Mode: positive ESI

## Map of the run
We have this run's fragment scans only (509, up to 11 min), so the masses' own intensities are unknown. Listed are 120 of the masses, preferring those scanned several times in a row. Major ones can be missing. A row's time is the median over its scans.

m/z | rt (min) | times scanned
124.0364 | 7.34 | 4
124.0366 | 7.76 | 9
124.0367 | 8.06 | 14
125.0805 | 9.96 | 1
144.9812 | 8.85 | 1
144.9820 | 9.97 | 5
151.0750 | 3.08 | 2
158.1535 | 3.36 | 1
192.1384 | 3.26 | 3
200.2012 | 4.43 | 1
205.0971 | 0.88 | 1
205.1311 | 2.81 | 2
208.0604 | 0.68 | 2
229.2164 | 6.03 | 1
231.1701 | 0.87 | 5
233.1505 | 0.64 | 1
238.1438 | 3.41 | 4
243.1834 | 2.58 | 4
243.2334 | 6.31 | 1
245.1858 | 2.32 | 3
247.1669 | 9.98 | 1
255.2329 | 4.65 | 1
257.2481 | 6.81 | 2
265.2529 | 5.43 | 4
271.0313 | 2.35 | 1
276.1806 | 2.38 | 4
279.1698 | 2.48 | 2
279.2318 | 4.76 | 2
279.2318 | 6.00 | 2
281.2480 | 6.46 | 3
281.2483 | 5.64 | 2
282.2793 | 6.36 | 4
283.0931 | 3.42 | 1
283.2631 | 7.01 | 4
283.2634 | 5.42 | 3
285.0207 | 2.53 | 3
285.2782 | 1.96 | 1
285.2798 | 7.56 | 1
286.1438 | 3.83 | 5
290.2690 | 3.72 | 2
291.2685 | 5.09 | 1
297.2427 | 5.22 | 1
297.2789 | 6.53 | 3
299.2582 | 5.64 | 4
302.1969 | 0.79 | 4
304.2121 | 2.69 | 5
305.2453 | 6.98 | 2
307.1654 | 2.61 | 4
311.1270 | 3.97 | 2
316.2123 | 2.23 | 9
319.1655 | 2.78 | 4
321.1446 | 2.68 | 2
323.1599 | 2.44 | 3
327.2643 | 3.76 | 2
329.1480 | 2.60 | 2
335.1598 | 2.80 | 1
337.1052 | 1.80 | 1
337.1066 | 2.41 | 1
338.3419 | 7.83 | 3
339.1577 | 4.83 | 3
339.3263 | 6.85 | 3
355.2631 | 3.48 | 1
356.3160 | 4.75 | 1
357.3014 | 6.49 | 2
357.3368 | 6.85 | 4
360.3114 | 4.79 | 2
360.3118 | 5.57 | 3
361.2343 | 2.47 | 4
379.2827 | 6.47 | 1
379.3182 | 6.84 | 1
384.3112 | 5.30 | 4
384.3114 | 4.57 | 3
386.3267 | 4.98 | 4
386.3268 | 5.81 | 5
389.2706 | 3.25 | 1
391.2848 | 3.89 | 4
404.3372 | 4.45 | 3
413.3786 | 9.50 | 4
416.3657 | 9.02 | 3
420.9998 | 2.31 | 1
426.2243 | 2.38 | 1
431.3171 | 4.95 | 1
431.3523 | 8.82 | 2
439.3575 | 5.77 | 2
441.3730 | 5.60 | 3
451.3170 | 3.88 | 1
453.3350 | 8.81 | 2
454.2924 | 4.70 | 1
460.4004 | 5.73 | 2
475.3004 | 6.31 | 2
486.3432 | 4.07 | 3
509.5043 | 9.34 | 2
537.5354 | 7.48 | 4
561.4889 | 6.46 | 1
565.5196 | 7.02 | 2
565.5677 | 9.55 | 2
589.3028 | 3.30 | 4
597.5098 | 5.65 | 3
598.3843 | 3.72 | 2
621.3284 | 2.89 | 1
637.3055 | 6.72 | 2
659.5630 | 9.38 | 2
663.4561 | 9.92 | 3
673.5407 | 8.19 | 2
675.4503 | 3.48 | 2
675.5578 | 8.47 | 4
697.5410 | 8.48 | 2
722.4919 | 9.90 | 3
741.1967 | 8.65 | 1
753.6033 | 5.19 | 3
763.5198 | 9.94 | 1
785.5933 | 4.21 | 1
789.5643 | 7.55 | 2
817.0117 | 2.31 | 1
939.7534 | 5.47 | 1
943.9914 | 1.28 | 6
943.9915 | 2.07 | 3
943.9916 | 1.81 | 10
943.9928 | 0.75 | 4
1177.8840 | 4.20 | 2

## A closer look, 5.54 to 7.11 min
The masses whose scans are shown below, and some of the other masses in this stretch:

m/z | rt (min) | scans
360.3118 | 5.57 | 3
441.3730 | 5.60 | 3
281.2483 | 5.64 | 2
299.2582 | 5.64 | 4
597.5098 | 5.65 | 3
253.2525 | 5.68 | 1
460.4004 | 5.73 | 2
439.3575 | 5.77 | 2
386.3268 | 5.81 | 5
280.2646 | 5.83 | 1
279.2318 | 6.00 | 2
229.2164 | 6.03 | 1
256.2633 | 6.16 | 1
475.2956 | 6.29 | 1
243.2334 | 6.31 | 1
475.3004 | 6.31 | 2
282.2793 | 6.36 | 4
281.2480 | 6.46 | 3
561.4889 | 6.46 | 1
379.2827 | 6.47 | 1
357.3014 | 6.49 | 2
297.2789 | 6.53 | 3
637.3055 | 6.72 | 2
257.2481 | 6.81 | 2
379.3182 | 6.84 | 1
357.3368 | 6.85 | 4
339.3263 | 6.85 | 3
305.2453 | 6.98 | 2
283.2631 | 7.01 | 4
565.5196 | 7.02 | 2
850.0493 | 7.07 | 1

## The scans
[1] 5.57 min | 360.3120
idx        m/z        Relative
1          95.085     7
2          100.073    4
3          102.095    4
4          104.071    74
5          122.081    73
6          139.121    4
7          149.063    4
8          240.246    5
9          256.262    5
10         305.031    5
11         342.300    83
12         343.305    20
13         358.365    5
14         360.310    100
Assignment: C20H42NO4+; most likely C20H41NO4 as [M+H]+. No structure assigned. Likely class: Fatty Acyls.
Ranked candidates for C20H41NO4 [M+H]+: [2-amino-3-hydroxy-2-(hydroxymethyl)propyl] hexadecanoate, CCCCCCCCCCCCCCCC(=O)OCC(N)(CO)CO, p=43% | [bis(2-hydroxyethyl)amino] hexadecanoate, CCCCCCCCCCCCCCCC(=O)ON(CCO)CCO, p=27% | not listed, p=30%
Fragment ions: 95.085 C7H11+ | 104.071 C4H10NO2+ | 122.081 C4H12NO3+ | 256.262 C16H34NO+ | 342.300 C20H40NO3+ loss of H2O | 360.310 C20H42NO4+ precursor

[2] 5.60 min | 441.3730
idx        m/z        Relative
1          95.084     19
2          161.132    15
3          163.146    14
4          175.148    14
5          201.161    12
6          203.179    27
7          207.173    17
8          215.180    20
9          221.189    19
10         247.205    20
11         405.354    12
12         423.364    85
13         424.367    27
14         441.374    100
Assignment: Composition C30H49O2+; not identified further. Likely class: Prenol lipids.
Fragment ions: 95.084 C7H11+ | 161.132 C12H17+ | 175.148 C13H19+ | 203.179 C15H23+ | 207.173 C14H23O+ | 215.180 C16H23+ | 221.189 C15H25O+ | 247.205 C17H27O+ | 423.364 C30H47O+ loss of H2O | 441.374 C30H49O2+ precursor

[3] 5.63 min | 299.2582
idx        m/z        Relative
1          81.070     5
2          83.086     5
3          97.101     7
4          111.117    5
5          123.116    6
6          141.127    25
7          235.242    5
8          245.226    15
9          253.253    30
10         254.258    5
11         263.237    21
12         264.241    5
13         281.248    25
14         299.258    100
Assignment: Composition C18H35O3+; not identified further. Likely class: Fatty Acyls.
Fragment ions: 81.070 C6H9+ | 83.086 C6H11+ | 97.101 C7H13+ | 111.117 C8H15+ | 123.116 C9H15+ | 141.127 C9H17O+ | 235.242 C17H31+ loss of CH2O2 + H2O | 245.226 C18H29+ loss of 3 H2O | 253.253 C17H33O+ loss of CH2O2 | 263.237 C18H31O+ loss of 2 H2O | 281.248 C18H33O2+ loss of H2O | 299.258 C18H35O3+ precursor

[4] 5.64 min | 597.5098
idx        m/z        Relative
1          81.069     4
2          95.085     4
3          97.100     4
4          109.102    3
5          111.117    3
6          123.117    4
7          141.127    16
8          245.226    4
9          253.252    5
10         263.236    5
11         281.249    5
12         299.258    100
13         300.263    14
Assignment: Composition C36H69O6+; not identified further. Likely class: Fatty Acyls.
Fragment ions: 81.069 C6H9+ | 95.085 C7H11+ | 97.100 C7H13+ | 123.117 C9H15+ | 141.127 C9H17O+ | 253.252 C17H33O+ | 263.236 C18H31O+ | 281.249 C18H33O2+ | 299.258 C18H35O3+

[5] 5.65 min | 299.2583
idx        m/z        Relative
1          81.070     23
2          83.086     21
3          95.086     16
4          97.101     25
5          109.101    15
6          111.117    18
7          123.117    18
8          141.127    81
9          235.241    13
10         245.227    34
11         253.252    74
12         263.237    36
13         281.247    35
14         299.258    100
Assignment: Composition C18H35O3+; not identified further. Likely class: Fatty Acyls.
Fragment ions: 81.070 C6H9+ | 83.086 C6H11+ | 95.086 C7H11+ | 97.101 C7H13+ | 109.101 C8H13+ | 111.117 C8H15+ | 123.117 C9H15+ | 141.127 C9H17O+ | 235.241 C17H31+ loss of CH2O2 + H2O | 245.227 C18H29+ loss of 3 H2O | 253.252 C17H33O+ loss of CH2O2 | 263.237 C18H31O+ loss of 2 H2O | 281.247 C18H33O2+ loss of H2O | 299.258 C18H35O3+ precursor

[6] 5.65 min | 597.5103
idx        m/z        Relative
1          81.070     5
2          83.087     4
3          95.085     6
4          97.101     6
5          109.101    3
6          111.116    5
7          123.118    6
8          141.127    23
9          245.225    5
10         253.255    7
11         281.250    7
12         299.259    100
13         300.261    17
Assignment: Composition C36H69O6+; not identified further. Likely class: Fatty Acyls.
Fragment ions: 81.070 C6H9+ | 95.085 C7H11+ | 97.101 C7H13+ | 111.116 C8H15+ | 123.118 C9H15+ | 141.127 C9H17O+ | 245.225 C18H29+ | 299.259 C18H35O3+

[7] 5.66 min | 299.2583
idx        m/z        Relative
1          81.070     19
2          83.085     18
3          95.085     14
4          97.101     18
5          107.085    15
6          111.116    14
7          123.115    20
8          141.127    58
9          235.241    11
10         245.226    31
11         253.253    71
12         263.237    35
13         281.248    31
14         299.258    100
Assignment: Composition C18H35O3+; not identified further. Likely class: Fatty Acyls.
Fragment ions: 81.070 C6H9+ | 83.085 C6H11+ | 95.085 C7H11+ | 97.101 C7H13+ | 107.085 C8H11+ | 111.116 C8H15+ | 141.127 C9H17O+ | 235.241 C17H31+ loss of CH2O2 + H2O | 245.226 C18H29+ loss of 3 H2O | 253.253 C17H33O+ loss of CH2O2 | 263.237 C18H31O+ loss of 2 H2O | 281.248 C18H33O2+ loss of H2O | 299.258 C18H35O3+ precursor

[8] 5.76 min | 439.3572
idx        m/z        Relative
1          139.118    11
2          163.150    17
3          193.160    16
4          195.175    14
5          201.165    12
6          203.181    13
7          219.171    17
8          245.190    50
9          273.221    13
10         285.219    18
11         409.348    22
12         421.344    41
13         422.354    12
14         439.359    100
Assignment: Composition C30H47O2+; not identified further.
Ranked candidates for C30H48O3 [M+H-H2O]+: Soyasapogenol E, CC1(C)CC(=O)C2(C)CCC3(C)C(=CCC4C5(C)CCC(O)C(C)(CO)C5CCC43C)C2C1, p=20% | not listed, p=80%
Fragment ions: 195.175 C13H23O+ | 201.165 C15H21+ | 245.190 C17H25O+ | 273.221 C19H29O+ | 285.219 C20H29O+ | 409.348 C29H45O+ loss of CH2O | 421.344 C30H45O+ loss of H2O | 422.354 C30H46O+• | 439.359 C30H47O2+ precursor

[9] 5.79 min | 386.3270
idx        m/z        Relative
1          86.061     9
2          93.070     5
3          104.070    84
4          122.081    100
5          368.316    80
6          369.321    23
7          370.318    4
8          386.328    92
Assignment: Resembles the [M+H]+ spectrum of FA 18:1 amide of threonine (m/z 384.3108); the precursor differs by +H2. 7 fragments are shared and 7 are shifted. Formula C22H43NO4, [M+H]+. Treat the relationship as a lead only.
Fragment ions: 93.070 C7H9+ | 104.070 C4H10NO2+ | 122.081 C4H12NO3+ | 368.316 C22H42NO3+ loss of H2O | 386.328 C22H44NO4+ precursor

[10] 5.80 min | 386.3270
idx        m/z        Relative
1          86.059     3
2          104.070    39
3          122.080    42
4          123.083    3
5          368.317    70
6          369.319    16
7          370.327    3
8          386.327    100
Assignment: Composition C22H44NO4+; not identified further. Likely class: Fatty Acyls.
Fragment ions: 86.059 C4H8NO+ | 104.070 C4H10NO2+ | 122.080 C4H12NO3+ | 368.317 C22H42NO3+ loss of H2O | 386.327 C22H44NO4+ precursor

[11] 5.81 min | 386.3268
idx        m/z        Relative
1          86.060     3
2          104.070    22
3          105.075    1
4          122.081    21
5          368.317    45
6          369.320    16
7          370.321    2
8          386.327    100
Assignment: Composition C22H44NO4+; not identified further.
Fragment ions: 86.060 C4H8NO+ | 104.070 C4H10NO2+ | 122.081 C4H12NO3+ | 368.317 C22H42NO3+ loss of H2O | 386.327 C22H44NO4+ precursor

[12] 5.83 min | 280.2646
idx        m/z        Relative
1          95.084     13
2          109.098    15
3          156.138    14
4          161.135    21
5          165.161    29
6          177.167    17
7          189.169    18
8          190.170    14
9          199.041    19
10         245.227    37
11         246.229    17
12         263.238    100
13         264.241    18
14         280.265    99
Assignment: Tentatively the lipid FA 18:2 amide (C18H33NO, [M+H]+).

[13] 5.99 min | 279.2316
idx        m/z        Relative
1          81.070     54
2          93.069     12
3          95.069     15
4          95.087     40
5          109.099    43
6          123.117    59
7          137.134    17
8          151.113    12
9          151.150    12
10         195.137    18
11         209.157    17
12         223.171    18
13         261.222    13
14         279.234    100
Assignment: Composition C18H31O2+; not identified further. This scan alone may not settle the call.

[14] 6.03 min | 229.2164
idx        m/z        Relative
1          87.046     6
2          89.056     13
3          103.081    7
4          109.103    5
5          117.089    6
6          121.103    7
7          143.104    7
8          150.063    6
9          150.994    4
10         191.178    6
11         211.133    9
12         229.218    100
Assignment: C14H29O2+; most likely C14H28O2 as [M+H]+. No structure assigned.

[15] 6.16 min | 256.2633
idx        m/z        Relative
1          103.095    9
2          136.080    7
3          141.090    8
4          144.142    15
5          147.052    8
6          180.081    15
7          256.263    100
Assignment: Composition C16H34NO+; not identified further. This scan alone may not settle the call.

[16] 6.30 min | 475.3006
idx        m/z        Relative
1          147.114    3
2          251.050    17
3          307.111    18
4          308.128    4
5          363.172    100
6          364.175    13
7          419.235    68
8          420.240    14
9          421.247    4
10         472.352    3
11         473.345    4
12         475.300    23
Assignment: Tentatively bis(2,4-ditert-butylphenyl) hydrogen phosphate, CC(C)(C)c1ccc(OP(=O)(O)Oc2ccc(C(C)(C)C)cc2C(C)(C)C)c(C(C)(C)C)c1 (C28H43O4P, [M+H]+).
Ranked candidates for C28H43O4P [M+H]+: bis(2,4-ditert-butylphenyl) hydrogen phosphate, CC(C)(C)c1ccc(OP(=O)(O)Oc2ccc(C(C)(C)C)cc2C(C)(C)C)c(C(C)(C)C)c1, p=55% | not listed, p=45%
Fragment ions: 307.111 C16H20O4P+ | 363.172 C20H28O4P+ | 419.235 C24H36O4P+ loss of C4H8 | 421.247 C24H38O4P+ loss of C4H6 | 475.300 C28H44O4P+ precursor

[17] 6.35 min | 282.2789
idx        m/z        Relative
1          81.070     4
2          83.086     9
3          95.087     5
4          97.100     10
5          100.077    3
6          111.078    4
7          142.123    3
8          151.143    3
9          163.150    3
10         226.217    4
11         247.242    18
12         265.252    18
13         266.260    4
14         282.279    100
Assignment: Tentatively the lipid FA 18:1 amide (C18H35NO, [M+H]+).
Fragment ions: 81.070 C6H9+ | 83.086 C6H11+ | 95.087 C7H11+ | 97.100 C7H13+ | 142.123 C8H16NO+ | 226.217 C14H28NO+ loss of C4H8 | 247.242 C18H31+ loss of H2O + NH3 | 265.252 C18H33O+ loss of NH3 | 282.279 C18H36NO+ precursor

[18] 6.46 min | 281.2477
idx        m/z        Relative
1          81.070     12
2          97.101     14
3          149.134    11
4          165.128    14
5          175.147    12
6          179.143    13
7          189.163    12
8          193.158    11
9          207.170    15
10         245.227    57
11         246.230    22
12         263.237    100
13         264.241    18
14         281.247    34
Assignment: C18H33O2+; most likely C18H32O2 as [M+H]+. No structure assigned.
Fragment ions: 81.070 C6H9+ | 97.101 C7H13+ | 165.128 C11H17O+ | 179.143 C12H19O+ | 193.158 C13H21O+ loss of C5H12O | 245.227 C18H29+ loss of 2 H2O | 263.237 C18H31O+ loss of H2O

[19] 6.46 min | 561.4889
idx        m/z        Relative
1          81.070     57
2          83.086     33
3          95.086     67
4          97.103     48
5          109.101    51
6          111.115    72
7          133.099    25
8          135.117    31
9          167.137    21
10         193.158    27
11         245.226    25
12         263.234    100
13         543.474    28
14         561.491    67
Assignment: Comes out with scan 18, and together they fit one molecule, C18H32O2, as [M+H]+ there and [2M+H]+ here. That would make the ion C36H65O4+.

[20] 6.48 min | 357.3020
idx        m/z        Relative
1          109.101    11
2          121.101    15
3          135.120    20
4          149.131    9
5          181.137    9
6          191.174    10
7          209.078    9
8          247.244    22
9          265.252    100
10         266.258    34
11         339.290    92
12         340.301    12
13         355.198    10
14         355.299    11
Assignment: Composition C21H41O4+; not identified further.
Fragment ions: 109.101 C8H13+ | 121.101 C9H13+ | 265.252 C18H33O+ loss of C3H8O3 | 339.290 C21H39O3+ loss of H2O

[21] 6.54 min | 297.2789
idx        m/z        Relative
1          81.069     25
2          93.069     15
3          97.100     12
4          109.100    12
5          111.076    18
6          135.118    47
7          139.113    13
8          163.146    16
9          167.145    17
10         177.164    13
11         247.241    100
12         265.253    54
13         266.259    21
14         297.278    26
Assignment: C19H37O2+; most likely C19H36O2 as [M+H]+. No structure assigned. This scan alone may not settle the call.
Fragment ions: 81.069 C6H9+ | 93.069 C7H9+ | 109.100 C8H13+ | 247.241 C18H31+ | 265.253 C18H33O+ loss of CH4O | 297.278 C19H37O2+ precursor

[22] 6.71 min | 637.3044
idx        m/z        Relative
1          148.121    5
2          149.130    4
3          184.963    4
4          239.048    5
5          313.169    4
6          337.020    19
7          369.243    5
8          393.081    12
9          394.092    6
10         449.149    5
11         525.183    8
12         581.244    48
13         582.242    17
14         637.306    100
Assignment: Best ion formula, uncertain: C23H46N6NaO13+.
Ranked candidates for C23H46N6O13 [M+Na]+: Neomycin, NCC1OC(OC2C(CO)OC(OC3C(O)C(N)CC(N)C3OC3OC(CN)C(O)C(O)C3N)C2O)C(N)C(O)C1O, p=16% | not listed, p=84%
Fragment ions: 369.243 C13H33N6O6+ | 637.306 C23H46N6NaO13+ precursor

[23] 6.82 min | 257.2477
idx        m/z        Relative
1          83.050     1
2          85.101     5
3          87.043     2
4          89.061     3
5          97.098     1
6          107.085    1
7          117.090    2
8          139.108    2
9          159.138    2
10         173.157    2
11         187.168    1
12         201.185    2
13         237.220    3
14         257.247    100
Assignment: Composition C16H33O2+; not identified further.

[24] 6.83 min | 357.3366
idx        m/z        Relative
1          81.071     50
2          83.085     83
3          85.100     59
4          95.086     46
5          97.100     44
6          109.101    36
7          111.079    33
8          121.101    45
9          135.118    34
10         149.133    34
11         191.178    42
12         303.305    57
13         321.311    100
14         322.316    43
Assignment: C22H45O3+; most likely C22H44O3 as [M+H]+. No structure assigned. Likely class: Fatty Acyls.
Ranked candidates for C22H44O3 [M+H]+: 22-hydroxydocosanoate, O=C(O)CCCCCCCCCCCCCCCCCCCCCO, p=31% | 9-hydroxydocosanoic acid, CCCCCCCCCCCCCC(O)CCCCCCCC(=O)O, p=3% | not listed, p=66%
Fragment ions: 81.071 C6H9+ | 83.085 C6H11+ | 95.086 C7H11+ | 97.100 C7H13+ | 109.101 C8H13+ | 111.079 C7H11O+ | 121.101 C9H13+ | 149.133 C11H17+ | 191.178 C14H23+ | 303.305 C22H39+ loss of 3 H2O

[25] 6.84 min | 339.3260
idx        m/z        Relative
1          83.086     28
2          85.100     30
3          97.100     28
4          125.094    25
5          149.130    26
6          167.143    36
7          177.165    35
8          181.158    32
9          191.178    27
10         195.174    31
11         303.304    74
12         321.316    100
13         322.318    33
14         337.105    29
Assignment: Elutes with scan 24, and the two masses fit one molecule, C22H44O3, as [M+H]+ there and [M+H-H2O]+ here. Without that clue: Tentatively the lipid FA 22:1 (C22H42O2, [M+H]+).
Fragment ions: 83.086 C6H11+ | 85.100 C6H13+ | 97.100 C7H13+ | 167.143 C11H19O+ | 181.158 C12H21O+ | 195.174 C13H23O+ | 303.304 C22H39+ loss of 2 H2O | 321.316 C22H41O+ loss of H2O

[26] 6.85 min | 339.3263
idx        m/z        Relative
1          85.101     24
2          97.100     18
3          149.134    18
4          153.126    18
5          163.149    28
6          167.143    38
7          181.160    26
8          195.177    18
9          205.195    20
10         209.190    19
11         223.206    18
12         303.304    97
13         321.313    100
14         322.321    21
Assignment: Appears at about the same time as scan 24, and together they fit one molecule, C22H44O3, as [M+H]+ there and [M+H-H2O]+ here. The ion is then C22H43O2+.
Fragment ions: 85.101 C6H13+ | 97.100 C7H13+ | 153.126 C10H17O+ | 163.149 C12H19+ | 167.143 C11H19O+ | 181.160 C12H21O+ | 209.190 C14H25O+ | 223.206 C15H27O+ | 303.304 C22H39+ loss of 2 H2O | 321.313 C22H41O+ loss of H2O

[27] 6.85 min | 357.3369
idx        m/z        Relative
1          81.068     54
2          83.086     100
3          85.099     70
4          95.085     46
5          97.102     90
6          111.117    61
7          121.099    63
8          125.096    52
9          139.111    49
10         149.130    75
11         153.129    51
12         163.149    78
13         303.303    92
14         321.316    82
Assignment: C22H45O3+; most likely C22H44O3 as [M+H]+. No structure assigned.
Ranked candidates for C22H44O3 [M+H]+: 22-hydroxydocosanoate, O=C(O)CCCCCCCCCCCCCCCCCCCCCO, p=31% | 9-hydroxydocosanoic acid, CCCCCCCCCCCCCC(O)CCCCCCCC(=O)O, p=3% | not listed, p=66%
Fragment ions: 83.086 C6H11+ | 95.085 C7H11+ | 111.117 C8H15+ | 125.096 C8H13O+ | 139.111 C9H15O+ | 163.149 C12H19+ | 303.303 C22H39+ loss of 3 H2O | 321.316 C22H41O+ loss of 2 H2O

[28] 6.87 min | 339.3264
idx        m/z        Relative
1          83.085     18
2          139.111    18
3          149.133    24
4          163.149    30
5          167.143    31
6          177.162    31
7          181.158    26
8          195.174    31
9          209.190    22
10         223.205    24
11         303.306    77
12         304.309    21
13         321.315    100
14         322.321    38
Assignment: Elutes with scan 24, and the two masses fit one molecule, C22H44O3, as [M+H]+ there and [M+H-H2O]+ here. Without that clue: Lipid FA 22:1 (C22H42O2, [M+H]+); chains and positions are not fixed.
Fragment ions: 83.085 C6H11+ | 139.111 C9H15O+ | 163.149 C12H19+ | 167.143 C11H19O+ | 181.158 C12H21O+ | 195.174 C13H23O+ | 209.190 C14H25O+ | 223.205 C15H27O+ | 303.306 C22H39+ loss of 2 H2O | 321.315 C22H41O+ loss of H2O

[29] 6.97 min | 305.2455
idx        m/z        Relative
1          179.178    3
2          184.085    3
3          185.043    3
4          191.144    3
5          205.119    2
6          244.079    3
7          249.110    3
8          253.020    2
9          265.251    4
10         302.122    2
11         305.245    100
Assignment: Composition C18H34NaO2+; not identified further. This ion alone may not settle the call.

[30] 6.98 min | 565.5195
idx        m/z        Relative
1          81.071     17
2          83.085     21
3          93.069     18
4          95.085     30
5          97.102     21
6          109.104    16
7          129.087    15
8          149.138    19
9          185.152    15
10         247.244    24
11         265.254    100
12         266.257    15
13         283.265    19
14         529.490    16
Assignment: Composition C36H69O4+; not identified further. Likely class: Fatty Acyls.
Fragment ions: 81.071 C6H9+ | 83.085 C6H11+ | 93.069 C7H9+ | 95.085 C7H11+ | 97.102 C7H13+ | 185.152 C11H21O2+ | 265.254 C18H33O+

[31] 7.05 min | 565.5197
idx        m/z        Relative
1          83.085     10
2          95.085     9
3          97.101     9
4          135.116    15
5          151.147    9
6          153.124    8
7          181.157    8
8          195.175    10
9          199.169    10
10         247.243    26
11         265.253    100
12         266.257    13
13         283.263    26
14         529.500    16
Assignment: Composition C36H69O4+; not identified further. Likely class: Fatty Acyls.
Fragment ions: 83.085 C6H11+ | 95.085 C7H11+ | 97.101 C7H13+ | 135.116 C10H15+ | 151.147 C11H19+ | 181.157 C12H21O+ | 195.175 C13H23O+ | 199.169 C12H23O2+ | 247.243 C18H31+ | 265.253 C18H33O+ | 283.263 C18H35O2+ | 529.500 C36H65O2+ loss of 2 H2O

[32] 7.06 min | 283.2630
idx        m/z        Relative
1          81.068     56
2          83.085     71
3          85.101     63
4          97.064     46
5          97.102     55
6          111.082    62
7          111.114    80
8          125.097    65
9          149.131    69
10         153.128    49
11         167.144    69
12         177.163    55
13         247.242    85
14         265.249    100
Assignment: Composition C18H35O2+; not identified further.

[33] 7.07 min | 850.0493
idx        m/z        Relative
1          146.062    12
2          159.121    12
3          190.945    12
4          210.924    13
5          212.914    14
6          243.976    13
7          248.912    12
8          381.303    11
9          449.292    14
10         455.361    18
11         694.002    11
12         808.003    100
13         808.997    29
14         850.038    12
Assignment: Neutral losses: C3H6 to 808.003.

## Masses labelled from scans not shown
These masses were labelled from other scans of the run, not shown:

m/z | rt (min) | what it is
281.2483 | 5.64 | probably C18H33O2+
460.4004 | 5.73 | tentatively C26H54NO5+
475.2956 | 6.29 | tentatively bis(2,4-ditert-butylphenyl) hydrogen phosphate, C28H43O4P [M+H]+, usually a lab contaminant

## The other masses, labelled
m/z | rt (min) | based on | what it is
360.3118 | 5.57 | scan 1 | probably C20H41NO4 [M+H]+
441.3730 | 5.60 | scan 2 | C30H49O2+
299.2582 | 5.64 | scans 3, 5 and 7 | C18H35O3+
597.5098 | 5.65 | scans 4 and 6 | C36H69O6+
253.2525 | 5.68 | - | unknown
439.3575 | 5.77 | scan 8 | C30H47O2+
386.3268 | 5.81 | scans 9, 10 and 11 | probably C22H43NO4 [M+H]+
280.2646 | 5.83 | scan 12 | tentatively FA 18:2 amide, C18H33NO [M+H]+
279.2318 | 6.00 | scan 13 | probably C18H31O2+
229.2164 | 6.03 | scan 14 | probably C14H28O2 [M+H]+
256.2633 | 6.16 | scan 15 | probably C16H34NO+
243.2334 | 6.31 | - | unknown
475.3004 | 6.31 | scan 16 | tentatively bis(2,4-ditert-butylphenyl) hydrogen phosphate, C28H43O4P [M+H]+, usually a lab contaminant
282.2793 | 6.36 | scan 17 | tentatively FA 18:1 amide, C18H35NO [M+H]+, usually a lab contaminant
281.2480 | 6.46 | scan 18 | probably C18H32O2 [M+H]+
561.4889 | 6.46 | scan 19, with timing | probably [2M+H]+ of the molecule that gives 281.2480 (C18H32O2)
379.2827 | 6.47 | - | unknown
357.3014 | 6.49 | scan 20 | C21H41O4+
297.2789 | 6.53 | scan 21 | probably C19H36O2 [M+H]+
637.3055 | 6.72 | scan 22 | tentatively C23H46N6NaO13+
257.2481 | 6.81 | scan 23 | probably C16H33O2+
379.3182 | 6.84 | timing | probably [M+Na]+ of the molecule that gives 357.3368 (C22H44O3)
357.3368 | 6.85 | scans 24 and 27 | probably C22H44O3 [M+H]+
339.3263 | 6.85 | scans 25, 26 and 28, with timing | FA 22:1, C22H42O2 [M+H]+, though it may just be [M+H-H2O]+ of the molecule that gives 357.3368 (C22H44O3)
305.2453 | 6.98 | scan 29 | probably C18H34NaO2+
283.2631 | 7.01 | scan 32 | probably C18H35O2+
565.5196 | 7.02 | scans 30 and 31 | C36H69O4+
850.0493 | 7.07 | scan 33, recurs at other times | unknown (perhaps background, or a peak's tail)

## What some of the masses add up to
- At 6.46 min, 2 masses probably come from one molecule, C18H32O2: 281.2480 [M+H]+ and 561.4889 [2M+H]+.
- At 6.85 min, 2 masses probably come from one molecule, C22H44O3: 357.3368 [M+H]+ and 379.3182 [M+Na]+.